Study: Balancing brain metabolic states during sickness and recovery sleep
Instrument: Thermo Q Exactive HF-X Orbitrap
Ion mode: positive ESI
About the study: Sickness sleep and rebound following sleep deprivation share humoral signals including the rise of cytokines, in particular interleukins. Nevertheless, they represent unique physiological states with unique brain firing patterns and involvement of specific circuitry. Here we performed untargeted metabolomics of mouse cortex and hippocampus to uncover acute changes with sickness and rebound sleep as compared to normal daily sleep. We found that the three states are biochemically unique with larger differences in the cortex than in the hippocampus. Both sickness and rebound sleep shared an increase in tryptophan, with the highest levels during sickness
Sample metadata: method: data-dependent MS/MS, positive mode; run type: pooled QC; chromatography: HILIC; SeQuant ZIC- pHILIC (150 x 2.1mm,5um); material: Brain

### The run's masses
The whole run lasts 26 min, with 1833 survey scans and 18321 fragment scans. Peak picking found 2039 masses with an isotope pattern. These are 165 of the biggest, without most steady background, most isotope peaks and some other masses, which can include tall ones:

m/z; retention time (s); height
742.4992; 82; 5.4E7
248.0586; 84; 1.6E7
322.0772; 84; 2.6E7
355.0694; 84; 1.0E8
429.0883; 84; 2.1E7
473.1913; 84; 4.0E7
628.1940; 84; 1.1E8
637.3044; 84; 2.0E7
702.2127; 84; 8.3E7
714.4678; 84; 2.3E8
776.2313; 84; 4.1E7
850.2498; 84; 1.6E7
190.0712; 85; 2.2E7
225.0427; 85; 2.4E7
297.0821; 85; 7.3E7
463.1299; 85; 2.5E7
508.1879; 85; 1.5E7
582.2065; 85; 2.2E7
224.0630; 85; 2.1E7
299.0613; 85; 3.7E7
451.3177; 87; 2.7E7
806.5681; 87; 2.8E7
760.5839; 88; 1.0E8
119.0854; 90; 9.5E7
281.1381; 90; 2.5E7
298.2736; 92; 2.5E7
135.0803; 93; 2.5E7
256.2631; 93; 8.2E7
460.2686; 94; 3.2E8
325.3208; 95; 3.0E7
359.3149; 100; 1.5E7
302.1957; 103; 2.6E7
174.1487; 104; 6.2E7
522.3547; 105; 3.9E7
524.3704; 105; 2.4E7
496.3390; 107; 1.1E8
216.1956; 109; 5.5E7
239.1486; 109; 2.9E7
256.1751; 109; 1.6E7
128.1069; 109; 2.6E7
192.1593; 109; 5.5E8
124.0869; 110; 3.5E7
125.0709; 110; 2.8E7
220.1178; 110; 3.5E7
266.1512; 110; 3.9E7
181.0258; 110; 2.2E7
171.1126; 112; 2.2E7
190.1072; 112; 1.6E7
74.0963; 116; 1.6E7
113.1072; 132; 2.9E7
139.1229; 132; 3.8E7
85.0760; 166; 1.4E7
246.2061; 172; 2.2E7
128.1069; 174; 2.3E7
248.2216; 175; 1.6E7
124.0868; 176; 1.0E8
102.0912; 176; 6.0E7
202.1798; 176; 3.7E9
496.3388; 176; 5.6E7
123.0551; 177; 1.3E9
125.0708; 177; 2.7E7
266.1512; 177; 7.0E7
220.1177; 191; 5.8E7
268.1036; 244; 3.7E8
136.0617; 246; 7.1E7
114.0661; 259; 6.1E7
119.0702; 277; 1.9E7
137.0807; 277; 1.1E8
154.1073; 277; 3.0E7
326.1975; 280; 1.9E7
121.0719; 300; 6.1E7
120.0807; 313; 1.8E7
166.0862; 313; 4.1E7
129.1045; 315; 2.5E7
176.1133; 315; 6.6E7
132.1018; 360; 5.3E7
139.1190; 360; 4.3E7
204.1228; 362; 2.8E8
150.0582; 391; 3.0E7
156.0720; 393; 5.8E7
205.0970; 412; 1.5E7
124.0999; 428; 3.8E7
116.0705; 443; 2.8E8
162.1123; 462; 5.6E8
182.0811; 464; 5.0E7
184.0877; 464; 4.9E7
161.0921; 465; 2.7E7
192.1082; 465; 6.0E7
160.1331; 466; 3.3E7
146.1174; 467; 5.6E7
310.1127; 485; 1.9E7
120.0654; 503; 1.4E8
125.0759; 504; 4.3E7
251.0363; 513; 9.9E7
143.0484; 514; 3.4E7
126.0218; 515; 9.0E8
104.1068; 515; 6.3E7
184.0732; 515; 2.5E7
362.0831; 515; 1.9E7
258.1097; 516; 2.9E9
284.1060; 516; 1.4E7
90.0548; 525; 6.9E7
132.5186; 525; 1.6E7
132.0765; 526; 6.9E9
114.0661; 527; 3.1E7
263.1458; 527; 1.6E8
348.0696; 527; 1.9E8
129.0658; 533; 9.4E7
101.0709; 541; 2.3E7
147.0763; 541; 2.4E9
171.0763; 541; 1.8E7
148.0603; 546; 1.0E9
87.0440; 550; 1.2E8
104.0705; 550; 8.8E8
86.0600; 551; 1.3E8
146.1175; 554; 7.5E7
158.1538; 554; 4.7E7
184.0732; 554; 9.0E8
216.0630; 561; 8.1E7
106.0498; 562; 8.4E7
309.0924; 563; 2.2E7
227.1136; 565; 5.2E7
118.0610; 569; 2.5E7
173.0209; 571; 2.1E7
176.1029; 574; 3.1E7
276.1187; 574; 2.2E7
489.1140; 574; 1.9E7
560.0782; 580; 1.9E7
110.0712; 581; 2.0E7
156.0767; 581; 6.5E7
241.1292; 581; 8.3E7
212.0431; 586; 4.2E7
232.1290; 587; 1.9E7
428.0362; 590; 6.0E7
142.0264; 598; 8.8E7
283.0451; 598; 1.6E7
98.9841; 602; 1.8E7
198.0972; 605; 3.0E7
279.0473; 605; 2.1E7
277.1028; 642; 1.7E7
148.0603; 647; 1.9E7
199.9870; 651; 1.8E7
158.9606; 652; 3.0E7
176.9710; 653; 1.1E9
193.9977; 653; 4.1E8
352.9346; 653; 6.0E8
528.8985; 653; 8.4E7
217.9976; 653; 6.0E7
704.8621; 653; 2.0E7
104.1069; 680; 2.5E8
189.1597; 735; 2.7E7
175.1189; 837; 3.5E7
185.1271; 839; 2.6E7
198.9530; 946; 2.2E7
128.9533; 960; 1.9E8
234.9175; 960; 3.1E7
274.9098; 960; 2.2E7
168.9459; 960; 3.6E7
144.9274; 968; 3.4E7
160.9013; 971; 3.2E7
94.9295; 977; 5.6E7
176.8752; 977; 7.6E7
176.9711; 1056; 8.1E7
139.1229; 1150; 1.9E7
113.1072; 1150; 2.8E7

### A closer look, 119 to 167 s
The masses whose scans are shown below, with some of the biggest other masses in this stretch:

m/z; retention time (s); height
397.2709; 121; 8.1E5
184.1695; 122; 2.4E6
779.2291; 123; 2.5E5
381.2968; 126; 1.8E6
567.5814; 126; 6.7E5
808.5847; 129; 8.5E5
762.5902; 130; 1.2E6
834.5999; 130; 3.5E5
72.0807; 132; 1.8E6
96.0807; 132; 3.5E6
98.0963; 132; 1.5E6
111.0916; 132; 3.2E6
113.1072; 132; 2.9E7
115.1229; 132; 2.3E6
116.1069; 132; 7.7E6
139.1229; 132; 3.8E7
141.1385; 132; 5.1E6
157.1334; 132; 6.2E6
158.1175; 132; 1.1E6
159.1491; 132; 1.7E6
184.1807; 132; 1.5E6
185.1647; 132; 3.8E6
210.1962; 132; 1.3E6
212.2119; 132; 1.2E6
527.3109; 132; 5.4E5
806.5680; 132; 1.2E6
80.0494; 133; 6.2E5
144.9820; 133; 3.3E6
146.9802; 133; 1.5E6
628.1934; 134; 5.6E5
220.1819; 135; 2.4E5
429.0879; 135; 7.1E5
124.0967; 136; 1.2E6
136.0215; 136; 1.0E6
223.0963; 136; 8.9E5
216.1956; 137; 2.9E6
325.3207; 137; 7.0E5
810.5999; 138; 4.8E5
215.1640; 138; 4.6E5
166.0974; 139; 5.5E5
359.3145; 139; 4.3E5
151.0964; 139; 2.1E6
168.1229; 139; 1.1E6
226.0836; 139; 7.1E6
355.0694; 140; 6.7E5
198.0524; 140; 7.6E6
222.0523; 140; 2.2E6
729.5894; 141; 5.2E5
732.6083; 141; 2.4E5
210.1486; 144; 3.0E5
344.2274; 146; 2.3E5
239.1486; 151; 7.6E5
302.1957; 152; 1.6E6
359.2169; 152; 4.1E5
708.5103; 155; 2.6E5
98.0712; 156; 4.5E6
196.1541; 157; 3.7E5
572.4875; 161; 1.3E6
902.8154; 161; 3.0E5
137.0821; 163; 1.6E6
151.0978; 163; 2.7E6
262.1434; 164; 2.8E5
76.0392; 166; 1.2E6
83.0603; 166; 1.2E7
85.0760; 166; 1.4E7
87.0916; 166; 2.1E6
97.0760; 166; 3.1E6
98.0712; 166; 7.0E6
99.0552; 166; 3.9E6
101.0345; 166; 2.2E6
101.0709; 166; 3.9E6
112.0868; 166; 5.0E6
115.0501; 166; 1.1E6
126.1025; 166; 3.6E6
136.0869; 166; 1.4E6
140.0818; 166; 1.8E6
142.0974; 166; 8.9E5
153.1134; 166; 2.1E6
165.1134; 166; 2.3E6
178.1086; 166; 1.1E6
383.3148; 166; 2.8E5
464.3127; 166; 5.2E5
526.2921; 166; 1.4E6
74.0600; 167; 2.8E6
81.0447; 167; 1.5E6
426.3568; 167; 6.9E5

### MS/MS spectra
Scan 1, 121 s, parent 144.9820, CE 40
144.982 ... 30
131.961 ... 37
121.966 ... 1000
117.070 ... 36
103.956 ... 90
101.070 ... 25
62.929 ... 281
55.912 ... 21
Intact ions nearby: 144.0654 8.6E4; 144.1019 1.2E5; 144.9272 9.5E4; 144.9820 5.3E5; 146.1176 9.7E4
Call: Reads as inorganic or metal-containing ion. Estimated probability 0.80.

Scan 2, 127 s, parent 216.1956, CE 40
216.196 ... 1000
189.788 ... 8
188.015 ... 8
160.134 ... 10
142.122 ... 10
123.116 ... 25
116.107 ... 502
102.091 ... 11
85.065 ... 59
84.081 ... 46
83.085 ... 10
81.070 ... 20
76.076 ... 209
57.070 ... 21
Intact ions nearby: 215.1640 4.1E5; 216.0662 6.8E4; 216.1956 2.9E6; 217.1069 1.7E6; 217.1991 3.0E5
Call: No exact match. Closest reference: 4-Hydroxy-1-(2-hydroxyethyl)-2,2,6,6-tetramethylpiperidine, CC1(C)CC(O)CC(C)(C)N1CCO ([M+H]+ 202.1802), shifted by +14.0157 (+CH2). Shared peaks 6, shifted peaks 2. Likely C12H25NO2, observed as [M+H]+. Probably one more CH2 (methylated form or homolog); the site is not known. The link is tentative.
Fragment ions: 57.070 C4H9+ | 76.076 C3H10NO+ | 81.070 C6H9+ | 83.085 C6H11+ | 84.081 C5H10N+ | 85.065 C5H9O+ | 102.091 C5H12NO+ | 116.107 C6H14NO+ | 123.116 C9H15+ | 216.196 precursor

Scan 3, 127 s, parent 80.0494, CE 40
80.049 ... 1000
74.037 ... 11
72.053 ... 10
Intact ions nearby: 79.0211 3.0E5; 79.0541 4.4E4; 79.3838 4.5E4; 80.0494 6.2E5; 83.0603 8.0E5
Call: The ion is C5H6N+. May be an in-source fragment.

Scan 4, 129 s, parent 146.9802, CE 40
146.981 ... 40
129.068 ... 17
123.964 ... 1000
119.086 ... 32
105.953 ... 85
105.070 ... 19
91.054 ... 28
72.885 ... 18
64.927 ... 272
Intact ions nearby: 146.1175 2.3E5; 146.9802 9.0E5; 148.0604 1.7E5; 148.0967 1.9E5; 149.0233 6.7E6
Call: Probably not a sample metabolite as such: magnesium adduct ion, MgC2H4N2O2Cl+. Estimated probability 0.69.

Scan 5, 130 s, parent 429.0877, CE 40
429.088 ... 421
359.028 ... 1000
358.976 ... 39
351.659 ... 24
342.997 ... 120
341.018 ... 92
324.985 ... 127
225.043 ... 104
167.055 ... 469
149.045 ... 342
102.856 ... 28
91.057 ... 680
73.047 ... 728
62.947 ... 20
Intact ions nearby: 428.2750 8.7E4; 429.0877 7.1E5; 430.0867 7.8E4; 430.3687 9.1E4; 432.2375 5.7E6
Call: Reads as siloxane background ion. Estimated probability 0.95.

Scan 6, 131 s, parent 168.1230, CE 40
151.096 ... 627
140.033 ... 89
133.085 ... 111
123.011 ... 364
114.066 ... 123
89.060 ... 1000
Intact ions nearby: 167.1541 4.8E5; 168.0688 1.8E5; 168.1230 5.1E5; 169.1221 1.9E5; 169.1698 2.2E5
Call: C6H18NO4+; most likely C6H14O4 as [M+NH4]+. No structure assigned. Estimated probability 0.95. Likely class: Organooxygen compounds.
Structure candidates for C6H14O4 [M+NH4]+, most likely first: Triethylene glycol, OCCOCCOCCO (63%) | other (37%)
Fragment ions: 89.060 C4H9O2+ | 133.085 C6H13O3+ | 151.096 C6H15O4+

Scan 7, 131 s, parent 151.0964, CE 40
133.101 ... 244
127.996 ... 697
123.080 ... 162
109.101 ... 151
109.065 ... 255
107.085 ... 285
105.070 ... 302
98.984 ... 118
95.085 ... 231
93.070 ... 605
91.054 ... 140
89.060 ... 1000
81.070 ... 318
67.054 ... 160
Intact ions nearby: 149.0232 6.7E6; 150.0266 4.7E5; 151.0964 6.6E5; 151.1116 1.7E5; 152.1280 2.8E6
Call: Comes out with scan 6, and the two masses fit one molecule, C6H14O4, as [M+NH4]+ there and [M+H]+ here. [M+H]+ of C6H14O4; a weak lead is Triethylene glycol, OCCOCCOCCO or something close to it. Much of the strong signal is not assigned to this ion.

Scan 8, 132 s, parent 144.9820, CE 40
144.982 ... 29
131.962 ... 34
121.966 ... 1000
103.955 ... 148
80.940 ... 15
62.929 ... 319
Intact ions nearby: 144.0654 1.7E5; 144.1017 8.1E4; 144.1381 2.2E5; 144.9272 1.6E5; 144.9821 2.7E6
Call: Reads as inorganic or metal-containing ion. Estimated probability 0.80.

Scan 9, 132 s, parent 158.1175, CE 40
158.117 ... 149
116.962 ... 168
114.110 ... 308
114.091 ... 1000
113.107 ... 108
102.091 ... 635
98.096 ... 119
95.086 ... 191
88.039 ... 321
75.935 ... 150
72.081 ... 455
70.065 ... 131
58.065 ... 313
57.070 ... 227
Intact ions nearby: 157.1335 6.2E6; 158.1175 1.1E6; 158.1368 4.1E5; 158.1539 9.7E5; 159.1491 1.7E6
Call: The ion is C8H16NO2+. Estimated probability 0.98.
Fragment ions: 57.070 C4H9+ | 58.065 C3H8N+ | 70.065 C4H8N+ | 72.081 C4H10N+ | 88.039 C3H6NO2+ | 95.086 C7H11+ | 98.096 C6H12N+ | 102.091 C5H12NO+ | 114.091 C6H12NO+ | 158.117 precursor

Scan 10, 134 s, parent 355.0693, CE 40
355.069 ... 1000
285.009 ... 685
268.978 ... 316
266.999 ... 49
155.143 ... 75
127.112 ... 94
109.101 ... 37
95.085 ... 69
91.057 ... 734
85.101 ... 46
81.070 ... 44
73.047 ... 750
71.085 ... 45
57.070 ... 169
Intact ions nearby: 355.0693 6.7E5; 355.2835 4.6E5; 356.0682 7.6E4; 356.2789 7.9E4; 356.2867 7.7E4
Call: Reads as siloxane background ion. Estimated probability 0.95.

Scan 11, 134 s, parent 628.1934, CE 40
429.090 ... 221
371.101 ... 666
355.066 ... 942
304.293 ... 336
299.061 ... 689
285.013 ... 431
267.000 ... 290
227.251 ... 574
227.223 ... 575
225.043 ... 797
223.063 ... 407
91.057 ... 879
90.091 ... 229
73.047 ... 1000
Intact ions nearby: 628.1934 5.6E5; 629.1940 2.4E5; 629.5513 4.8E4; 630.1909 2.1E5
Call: Reads as siloxane background ion. Estimated probability 0.95.

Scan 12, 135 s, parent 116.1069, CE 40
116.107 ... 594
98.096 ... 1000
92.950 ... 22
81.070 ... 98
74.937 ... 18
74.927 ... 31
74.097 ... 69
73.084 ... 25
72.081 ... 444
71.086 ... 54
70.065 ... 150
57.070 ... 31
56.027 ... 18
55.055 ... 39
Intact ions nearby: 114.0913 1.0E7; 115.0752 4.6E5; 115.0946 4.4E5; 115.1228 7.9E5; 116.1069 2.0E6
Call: The ion is C6H14NO+. Estimated probability 1.00.
Fragment ions: 70.065 C4H8N+ | 71.086 C5H11+ | 72.081 C4H10N+ | 74.097 C4H12N+ | 81.070 C6H9+ | 98.096 C6H12N+ | 116.107 precursor

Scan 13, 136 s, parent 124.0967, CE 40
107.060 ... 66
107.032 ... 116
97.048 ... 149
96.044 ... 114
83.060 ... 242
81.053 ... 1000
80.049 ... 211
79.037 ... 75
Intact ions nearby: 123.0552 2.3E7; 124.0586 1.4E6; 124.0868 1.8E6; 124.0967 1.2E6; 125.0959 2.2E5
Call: Ion formula probably C4H14NO3+. Another ion of the same compound would help confirm this. The spectrum may be mixed.

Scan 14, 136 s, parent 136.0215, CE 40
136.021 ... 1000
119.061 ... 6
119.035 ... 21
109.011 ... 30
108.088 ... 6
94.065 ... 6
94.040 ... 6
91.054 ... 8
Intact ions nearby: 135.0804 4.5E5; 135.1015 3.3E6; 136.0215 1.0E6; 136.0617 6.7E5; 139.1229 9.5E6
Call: Ion formula probably C7H6NS+. The spectrum may be mixed.

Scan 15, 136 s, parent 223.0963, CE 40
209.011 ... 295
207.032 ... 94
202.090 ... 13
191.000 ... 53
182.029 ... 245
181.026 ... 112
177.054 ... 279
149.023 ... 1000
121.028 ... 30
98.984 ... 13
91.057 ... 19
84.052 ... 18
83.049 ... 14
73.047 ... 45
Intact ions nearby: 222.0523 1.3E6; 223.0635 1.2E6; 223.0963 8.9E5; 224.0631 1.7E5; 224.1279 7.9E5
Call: [M+H]+ of C12H14O4, probably Diethyl phthalate, CCOC(=O)c1ccccc1C(=O)OCC. Estimated probability 0.81. Likely class: Benzene and substituted derivatives. The spectrum may be mixed.
Structure candidates for C12H14O4 [M+H]+, most likely first: Diethyl phthalate, CCOC(=O)c1ccccc1C(=O)OCC (81%) | 3,3-diethoxy-2-benzofuran-1-one, CCOC1(OCC)OC(=O)c2ccccc21 (6%) | other (13%)
Fragment ions: 149.023 C8H5O3+ | 177.054 C10H9O3+

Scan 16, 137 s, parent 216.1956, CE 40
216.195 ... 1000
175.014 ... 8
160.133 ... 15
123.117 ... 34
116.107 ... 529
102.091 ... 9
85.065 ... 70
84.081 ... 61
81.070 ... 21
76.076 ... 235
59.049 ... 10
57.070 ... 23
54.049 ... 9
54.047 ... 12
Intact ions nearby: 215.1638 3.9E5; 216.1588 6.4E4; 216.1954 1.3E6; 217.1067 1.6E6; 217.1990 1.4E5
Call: Level 3: related to the [M+H]+ ion of 4-Hydroxy-1-(2-hydroxyethyl)-2,2,6,6-tetramethylpiperidine, CC1(C)CC(O)CC(C)(C)N1CCO, with +CH2 (+14.0157 Da). 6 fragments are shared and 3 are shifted. Likely C12H25NO2, observed as [M+H]+. Most simply one more CH2 (methylated form or homolog), position undetermined. The formula is firmer than the structure.
Fragment ions: 57.070 C4H9+ | 59.049 C3H7O+ | 76.076 C3H10NO+ | 81.070 C6H9+ | 84.081 C5H10N+ | 85.065 C5H9O+ | 102.091 C5H12NO+ | 116.107 C6H14NO+ | 123.117 C9H15+ | 216.195 precursor

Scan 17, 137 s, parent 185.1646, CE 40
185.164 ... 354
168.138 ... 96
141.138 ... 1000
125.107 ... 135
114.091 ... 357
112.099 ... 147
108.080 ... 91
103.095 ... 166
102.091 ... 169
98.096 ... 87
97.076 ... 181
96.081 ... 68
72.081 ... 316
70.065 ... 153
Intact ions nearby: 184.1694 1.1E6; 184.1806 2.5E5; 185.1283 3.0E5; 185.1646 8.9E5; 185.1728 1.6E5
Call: The ion is C10H21N2O+. Estimated probability 0.99.
Fragment ions: 70.065 C4H8N+ | 72.081 C4H10N+ | 96.081 C6H10N+ | 97.076 C5H9N2+ | 98.096 C6H12N+ | 102.091 C5H12NO+ | 108.080 C7H10N+ | 114.091 C6H12NO+ | 125.107 C7H13N2+ | 141.138 C8H17N2+ | 168.138 C10H18NO+ | 185.164 precursor

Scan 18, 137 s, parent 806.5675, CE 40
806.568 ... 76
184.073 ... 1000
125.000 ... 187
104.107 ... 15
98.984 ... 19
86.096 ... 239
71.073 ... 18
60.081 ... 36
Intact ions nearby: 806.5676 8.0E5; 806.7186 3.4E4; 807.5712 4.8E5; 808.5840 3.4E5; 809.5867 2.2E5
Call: PC 38:6, C46H80NO8P, [M+H]+; phosphatidylcholine by its class-specific fragments.
Fragment ions: 86.096 C5H12N+ | 125.000 C2H6O4P+ | 184.073 C5H15NO4P+ | 806.568 precursor

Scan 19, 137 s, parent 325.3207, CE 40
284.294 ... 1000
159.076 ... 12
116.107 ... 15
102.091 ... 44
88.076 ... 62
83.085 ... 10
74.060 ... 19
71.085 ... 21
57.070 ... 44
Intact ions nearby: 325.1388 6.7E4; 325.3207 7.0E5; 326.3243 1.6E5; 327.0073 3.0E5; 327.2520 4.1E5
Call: Ion formula probably C20H41N2O+. Estimated probability 0.64.
Fragment ions: 57.070 C4H9+ | 88.076 C4H10NO+ | 102.091 C5H12NO+ | 284.294 C18H38NO+

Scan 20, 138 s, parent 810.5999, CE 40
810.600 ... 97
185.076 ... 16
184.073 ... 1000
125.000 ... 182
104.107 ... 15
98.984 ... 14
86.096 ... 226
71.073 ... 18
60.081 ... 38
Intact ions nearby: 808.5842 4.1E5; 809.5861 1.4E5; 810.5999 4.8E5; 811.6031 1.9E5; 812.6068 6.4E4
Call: PC 38:4, C46H84NO8P, [M+H]+; phosphatidylcholine by its class-specific fragments.
Fragment ions: 86.096 C5H12N+ | 125.000 C2H6O4P+ | 184.073 C5H15NO4P+ | 810.600 precursor

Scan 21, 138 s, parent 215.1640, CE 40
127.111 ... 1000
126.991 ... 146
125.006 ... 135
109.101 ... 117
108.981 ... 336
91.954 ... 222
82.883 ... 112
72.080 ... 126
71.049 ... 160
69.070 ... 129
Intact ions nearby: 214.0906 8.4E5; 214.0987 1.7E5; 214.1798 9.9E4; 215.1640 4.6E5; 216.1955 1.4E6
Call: Ion formula probably C12H23O3+. The call may need more than this one scan. Estimated probability 0.65.
Fragment ions: 69.070 C5H9+ | 71.049 C4H7O+ | 109.101 C8H13+ | 127.111 C8H15O+

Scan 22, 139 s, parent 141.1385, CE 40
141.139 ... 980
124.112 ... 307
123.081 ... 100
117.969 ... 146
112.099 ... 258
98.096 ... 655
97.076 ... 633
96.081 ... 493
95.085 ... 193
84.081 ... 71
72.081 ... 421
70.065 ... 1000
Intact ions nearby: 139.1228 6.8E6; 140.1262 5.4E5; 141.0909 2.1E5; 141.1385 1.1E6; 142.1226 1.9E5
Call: The ion is C8H17N2+. Estimated probability 1.00.
Fragment ions: 70.065 C4H8N+ | 72.081 C4H10N+ | 84.081 C5H10N+ | 95.085 C7H11+ | 96.081 C6H10N+ | 97.076 C5H9N2+ | 98.096 C6H12N+ | 124.112 C8H14N+ | 141.139 precursor

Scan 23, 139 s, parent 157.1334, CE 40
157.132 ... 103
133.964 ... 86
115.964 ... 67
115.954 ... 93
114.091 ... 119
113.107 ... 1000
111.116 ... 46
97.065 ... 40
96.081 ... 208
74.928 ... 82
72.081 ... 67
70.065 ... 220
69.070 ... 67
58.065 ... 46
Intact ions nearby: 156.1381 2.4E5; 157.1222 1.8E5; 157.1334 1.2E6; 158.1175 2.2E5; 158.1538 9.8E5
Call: C8H17N2O+; most likely C8H16N2O as [M+H]+. No structure assigned. Estimated probability 0.84.
Fragment ions: 58.065 C3H8N+ | 69.070 C5H9+ | 70.065 C4H8N+ | 72.081 C4H10N+ | 96.081 C6H10N+ | 97.065 C6H9O+ | 113.107 C6H13N2+ | 114.091 C6H12NO+ | 157.132 precursor

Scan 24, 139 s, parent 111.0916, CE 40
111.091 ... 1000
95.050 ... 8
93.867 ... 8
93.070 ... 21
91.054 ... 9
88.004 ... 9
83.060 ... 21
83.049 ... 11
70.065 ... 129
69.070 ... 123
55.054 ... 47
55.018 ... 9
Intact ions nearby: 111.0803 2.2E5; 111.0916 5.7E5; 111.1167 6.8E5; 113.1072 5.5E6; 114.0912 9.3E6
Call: The ion is C6H11N2+. Estimated probability 1.00.
Fragment ions: 55.054 C4H7+ | 69.070 C5H9+ | 70.065 C4H8N+ | 83.060 C4H7N2+ | 111.091 precursor

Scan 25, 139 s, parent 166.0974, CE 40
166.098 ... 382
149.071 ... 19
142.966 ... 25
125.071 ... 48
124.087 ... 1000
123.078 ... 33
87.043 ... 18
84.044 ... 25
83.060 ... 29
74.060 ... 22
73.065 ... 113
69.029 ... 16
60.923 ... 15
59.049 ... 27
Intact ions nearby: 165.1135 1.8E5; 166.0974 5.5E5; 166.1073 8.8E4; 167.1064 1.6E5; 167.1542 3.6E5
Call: The ion is C8H12N3O+. Estimated probability 0.99.
Fragment ions: 73.065 C4H9O+ | 124.087 C6H10N3+ | 125.071 C6H9N2O+ | 166.098 precursor

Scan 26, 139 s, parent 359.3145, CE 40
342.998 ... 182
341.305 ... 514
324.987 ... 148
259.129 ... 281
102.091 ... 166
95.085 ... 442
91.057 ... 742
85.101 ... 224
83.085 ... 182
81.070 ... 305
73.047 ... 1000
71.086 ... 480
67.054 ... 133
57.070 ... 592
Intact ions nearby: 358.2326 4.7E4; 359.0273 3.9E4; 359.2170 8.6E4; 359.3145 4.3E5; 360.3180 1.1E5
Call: The ion is C21H43O4+. Estimated probability 1.00. Likely class: Glycerolipids.
Fragment ions: 57.070 C4H9+ | 67.054 C5H7+ | 71.086 C5H11+ | 81.070 C6H9+ | 83.085 C6H11+ | 85.101 C6H13+ | 95.085 C7H11+ | 341.305 C21H41O3+

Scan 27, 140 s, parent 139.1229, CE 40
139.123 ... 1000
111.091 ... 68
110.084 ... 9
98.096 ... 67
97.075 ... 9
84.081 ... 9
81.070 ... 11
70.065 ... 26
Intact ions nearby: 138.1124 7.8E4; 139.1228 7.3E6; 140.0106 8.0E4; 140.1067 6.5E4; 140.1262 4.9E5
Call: The ion is C8H15N2+. Estimated probability 1.00.
Fragment ions: 70.065 C4H8N+ | 81.070 C6H9+ | 84.081 C5H10N+ | 97.075 C5H9N2+ | 98.096 C6H12N+ | 111.091 C6H11N2+ | 139.123 precursor

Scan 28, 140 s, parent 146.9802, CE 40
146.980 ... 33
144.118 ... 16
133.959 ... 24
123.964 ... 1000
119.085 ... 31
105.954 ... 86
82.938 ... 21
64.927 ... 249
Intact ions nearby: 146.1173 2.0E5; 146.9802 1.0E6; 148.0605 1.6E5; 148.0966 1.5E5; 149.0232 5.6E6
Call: Probably not a sample metabolite as such: magnesium adduct ion, MgC2H4N2O2Cl+. Estimated probability 0.69.

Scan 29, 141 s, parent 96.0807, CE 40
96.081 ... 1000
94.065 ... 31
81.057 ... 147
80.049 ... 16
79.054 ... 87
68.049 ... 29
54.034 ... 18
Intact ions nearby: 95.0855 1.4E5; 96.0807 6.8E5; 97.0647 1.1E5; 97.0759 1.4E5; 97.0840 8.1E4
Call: Elutes with scan 23, whose fragments include this mass, so it may be a piece broken off in the ion source. Going by this scan only: The ion is C6H10N+. Estimated probability 1.00.
Fragment ions: 54.034 C3H4N+ | 68.049 C4H6N+ | 79.054 C6H7+ | 80.049 C5H6N+ | 96.081 precursor

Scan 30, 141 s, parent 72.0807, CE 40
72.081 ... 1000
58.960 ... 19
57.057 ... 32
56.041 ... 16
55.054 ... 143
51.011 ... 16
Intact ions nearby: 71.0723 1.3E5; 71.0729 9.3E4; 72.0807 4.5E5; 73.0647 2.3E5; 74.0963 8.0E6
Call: The ion is C4H10N+. Estimated probability 1.00.
Fragment ions: 55.054 C4H7+ | 72.081 precursor

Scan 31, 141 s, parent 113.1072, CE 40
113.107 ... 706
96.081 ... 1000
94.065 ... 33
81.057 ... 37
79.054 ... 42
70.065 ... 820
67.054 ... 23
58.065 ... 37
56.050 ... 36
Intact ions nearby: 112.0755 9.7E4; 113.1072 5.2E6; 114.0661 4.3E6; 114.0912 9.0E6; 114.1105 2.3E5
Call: The ion is C6H13N2+. Estimated probability 1.00.
Fragment ions: 70.065 C4H8N+ | 96.081 C6H10N+ | 113.107 precursor

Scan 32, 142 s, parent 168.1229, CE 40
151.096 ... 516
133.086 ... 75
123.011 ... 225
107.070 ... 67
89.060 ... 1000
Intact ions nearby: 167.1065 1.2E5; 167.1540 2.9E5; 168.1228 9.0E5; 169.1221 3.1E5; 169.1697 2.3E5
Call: Comes out with scan 7, and the two masses fit one molecule, C6H14O4, as [M+H]+ there and [M+NH4]+ here. That would make the ion C6H18NO4+.
Structure candidates for C6H14O4 [M+NH4]+, most likely first: Triethylene glycol, OCCOCCOCCO (16%) | other (84%)
Fragment ions: 89.060 C4H9O2+ | 107.070 C4H11O3+ | 133.086 C6H13O3+ | 151.096 C6H15O4+

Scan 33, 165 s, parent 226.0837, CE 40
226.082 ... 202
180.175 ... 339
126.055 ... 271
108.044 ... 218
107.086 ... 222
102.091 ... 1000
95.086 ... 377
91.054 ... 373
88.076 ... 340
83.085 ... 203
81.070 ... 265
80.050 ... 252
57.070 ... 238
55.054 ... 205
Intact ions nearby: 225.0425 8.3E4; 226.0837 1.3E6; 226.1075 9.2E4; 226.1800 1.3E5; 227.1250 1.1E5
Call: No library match. Tentative formulas, best first: C7H17NO5P+ 0.51. The first would be C7H16NO5P as [M+H]+. If C7H17NO5P+: fragment formulas: 126.055 C6H8NO2+, 108.044 C6H6NO+, 102.091 C5H12NO+, 95.086 C7H11+, 91.054 C7H7+, 88.076 C4H10NO+, 83.085 C6H11+, 81.070 C6H9+, 80.050 C5H6N+, 57.070 C4H9+, 55.054 C4H7+.

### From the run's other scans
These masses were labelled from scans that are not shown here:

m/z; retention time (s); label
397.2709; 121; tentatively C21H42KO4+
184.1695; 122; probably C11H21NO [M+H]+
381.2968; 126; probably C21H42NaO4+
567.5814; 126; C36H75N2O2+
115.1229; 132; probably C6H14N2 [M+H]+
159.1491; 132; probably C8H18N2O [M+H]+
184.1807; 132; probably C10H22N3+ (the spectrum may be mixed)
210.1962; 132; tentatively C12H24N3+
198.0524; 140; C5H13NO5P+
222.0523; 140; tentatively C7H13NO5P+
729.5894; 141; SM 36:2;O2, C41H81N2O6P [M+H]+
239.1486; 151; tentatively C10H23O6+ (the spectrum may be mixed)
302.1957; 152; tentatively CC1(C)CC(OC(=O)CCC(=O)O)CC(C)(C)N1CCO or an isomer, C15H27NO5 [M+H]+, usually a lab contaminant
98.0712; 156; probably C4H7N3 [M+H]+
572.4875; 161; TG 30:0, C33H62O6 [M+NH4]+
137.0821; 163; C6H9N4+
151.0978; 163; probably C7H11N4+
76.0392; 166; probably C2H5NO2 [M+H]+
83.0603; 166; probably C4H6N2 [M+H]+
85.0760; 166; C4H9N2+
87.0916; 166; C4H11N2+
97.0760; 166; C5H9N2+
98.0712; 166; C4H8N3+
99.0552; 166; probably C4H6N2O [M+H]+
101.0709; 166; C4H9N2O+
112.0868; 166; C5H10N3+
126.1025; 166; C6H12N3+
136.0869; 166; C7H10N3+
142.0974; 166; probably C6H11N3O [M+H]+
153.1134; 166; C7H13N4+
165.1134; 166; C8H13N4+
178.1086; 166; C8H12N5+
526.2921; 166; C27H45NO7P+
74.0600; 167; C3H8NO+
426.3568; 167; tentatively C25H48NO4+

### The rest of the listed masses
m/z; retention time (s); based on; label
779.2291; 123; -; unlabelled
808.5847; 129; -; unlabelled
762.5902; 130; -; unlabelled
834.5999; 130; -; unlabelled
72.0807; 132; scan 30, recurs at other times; C4H10N+ (perhaps background, or a peak's tail)
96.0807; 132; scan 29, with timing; C6H10N+, probably an in-source fragment of the molecule that gives 157.1334 (C8H16N2O)
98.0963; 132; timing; probably [M+H-NH3]+ of the molecule that gives 115.1229 (C6H14N2)
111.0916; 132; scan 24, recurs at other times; C6H11N2+ (perhaps background, or a peak's tail)
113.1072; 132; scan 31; C6H13N2+
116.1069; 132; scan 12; C6H14NO+
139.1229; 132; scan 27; C8H15N2+
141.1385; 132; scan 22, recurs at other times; C8H17N2+ (perhaps background, or a peak's tail)
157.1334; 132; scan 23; probably C8H16N2O [M+H]+
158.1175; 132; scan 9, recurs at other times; C8H16NO2+ (perhaps background, or a peak's tail)
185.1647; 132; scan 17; C10H21N2O+
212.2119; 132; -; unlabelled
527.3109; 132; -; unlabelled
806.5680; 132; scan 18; PC 38:6, C46H80NO8P [M+H]+
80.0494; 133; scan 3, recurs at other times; probably C5H6N+ (perhaps background, or a peak's tail)
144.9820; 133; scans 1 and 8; probably an inorganic or metal-containing ion
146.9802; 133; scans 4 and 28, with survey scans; probably an isotope peak of 144.9820
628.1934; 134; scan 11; probably a siloxane background ion
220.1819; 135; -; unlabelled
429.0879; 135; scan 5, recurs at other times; probably a siloxane background ion (perhaps background, or a peak's tail)
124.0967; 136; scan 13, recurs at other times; tentatively C4H14NO3+ (the spectrum may be mixed) (perhaps background, or a peak's tail)
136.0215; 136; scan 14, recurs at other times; tentatively C7H6NS+ (the spectrum may be mixed) (perhaps background, or a peak's tail)
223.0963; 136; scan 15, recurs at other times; likely Diethyl phthalate, C12H14O4 [M+H]+ (the spectrum may be mixed), usually a lab contaminant (perhaps background, or a peak's tail)
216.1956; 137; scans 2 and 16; probably C12H25NO2 [M+H]+
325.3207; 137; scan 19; tentatively C20H41N2O+
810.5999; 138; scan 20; PC 38:4, C46H84NO8P [M+H]+
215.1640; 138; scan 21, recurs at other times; tentatively C12H23O3+ (perhaps background, or a peak's tail)
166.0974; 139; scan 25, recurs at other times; C8H12N3O+ (perhaps background, or a peak's tail)
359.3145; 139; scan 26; C21H43O4+
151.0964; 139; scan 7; tentatively Triethylene glycol or an isomer, C6H14O4 [M+H]+ (the spectrum may be mixed), usually a lab contaminant
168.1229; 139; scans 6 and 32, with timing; probably [M+NH4]+ of the molecule that gives 151.0964 (tentatively Triethylene glycol or an isomer), usually a lab contaminant
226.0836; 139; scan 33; unlabelled
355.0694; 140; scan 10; probably a siloxane background ion
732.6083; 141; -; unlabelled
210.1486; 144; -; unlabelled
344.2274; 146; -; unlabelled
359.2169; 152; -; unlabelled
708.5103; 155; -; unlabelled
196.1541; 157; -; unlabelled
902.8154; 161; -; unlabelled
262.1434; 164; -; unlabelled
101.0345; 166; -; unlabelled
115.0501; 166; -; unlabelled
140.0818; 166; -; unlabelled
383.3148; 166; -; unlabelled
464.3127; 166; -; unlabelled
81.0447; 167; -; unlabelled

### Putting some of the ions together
- At 132 s, 2 masses probably come from one molecule, C8H16N2O: 157.1334 [M+H]+ and 96.0807 fragment.
- At 132 s, 2 masses probably come from one molecule, C6H14N2: 115.1229 [M+H]+ and 98.0963 [M+H-NH3]+.
- At 139 s, 2 masses probably come from one molecule, tentatively Triethylene glycol or an isomer (C6H14O4), usually a lab contaminant: 151.0964 [M+H]+ and 168.1229 [M+NH4]+.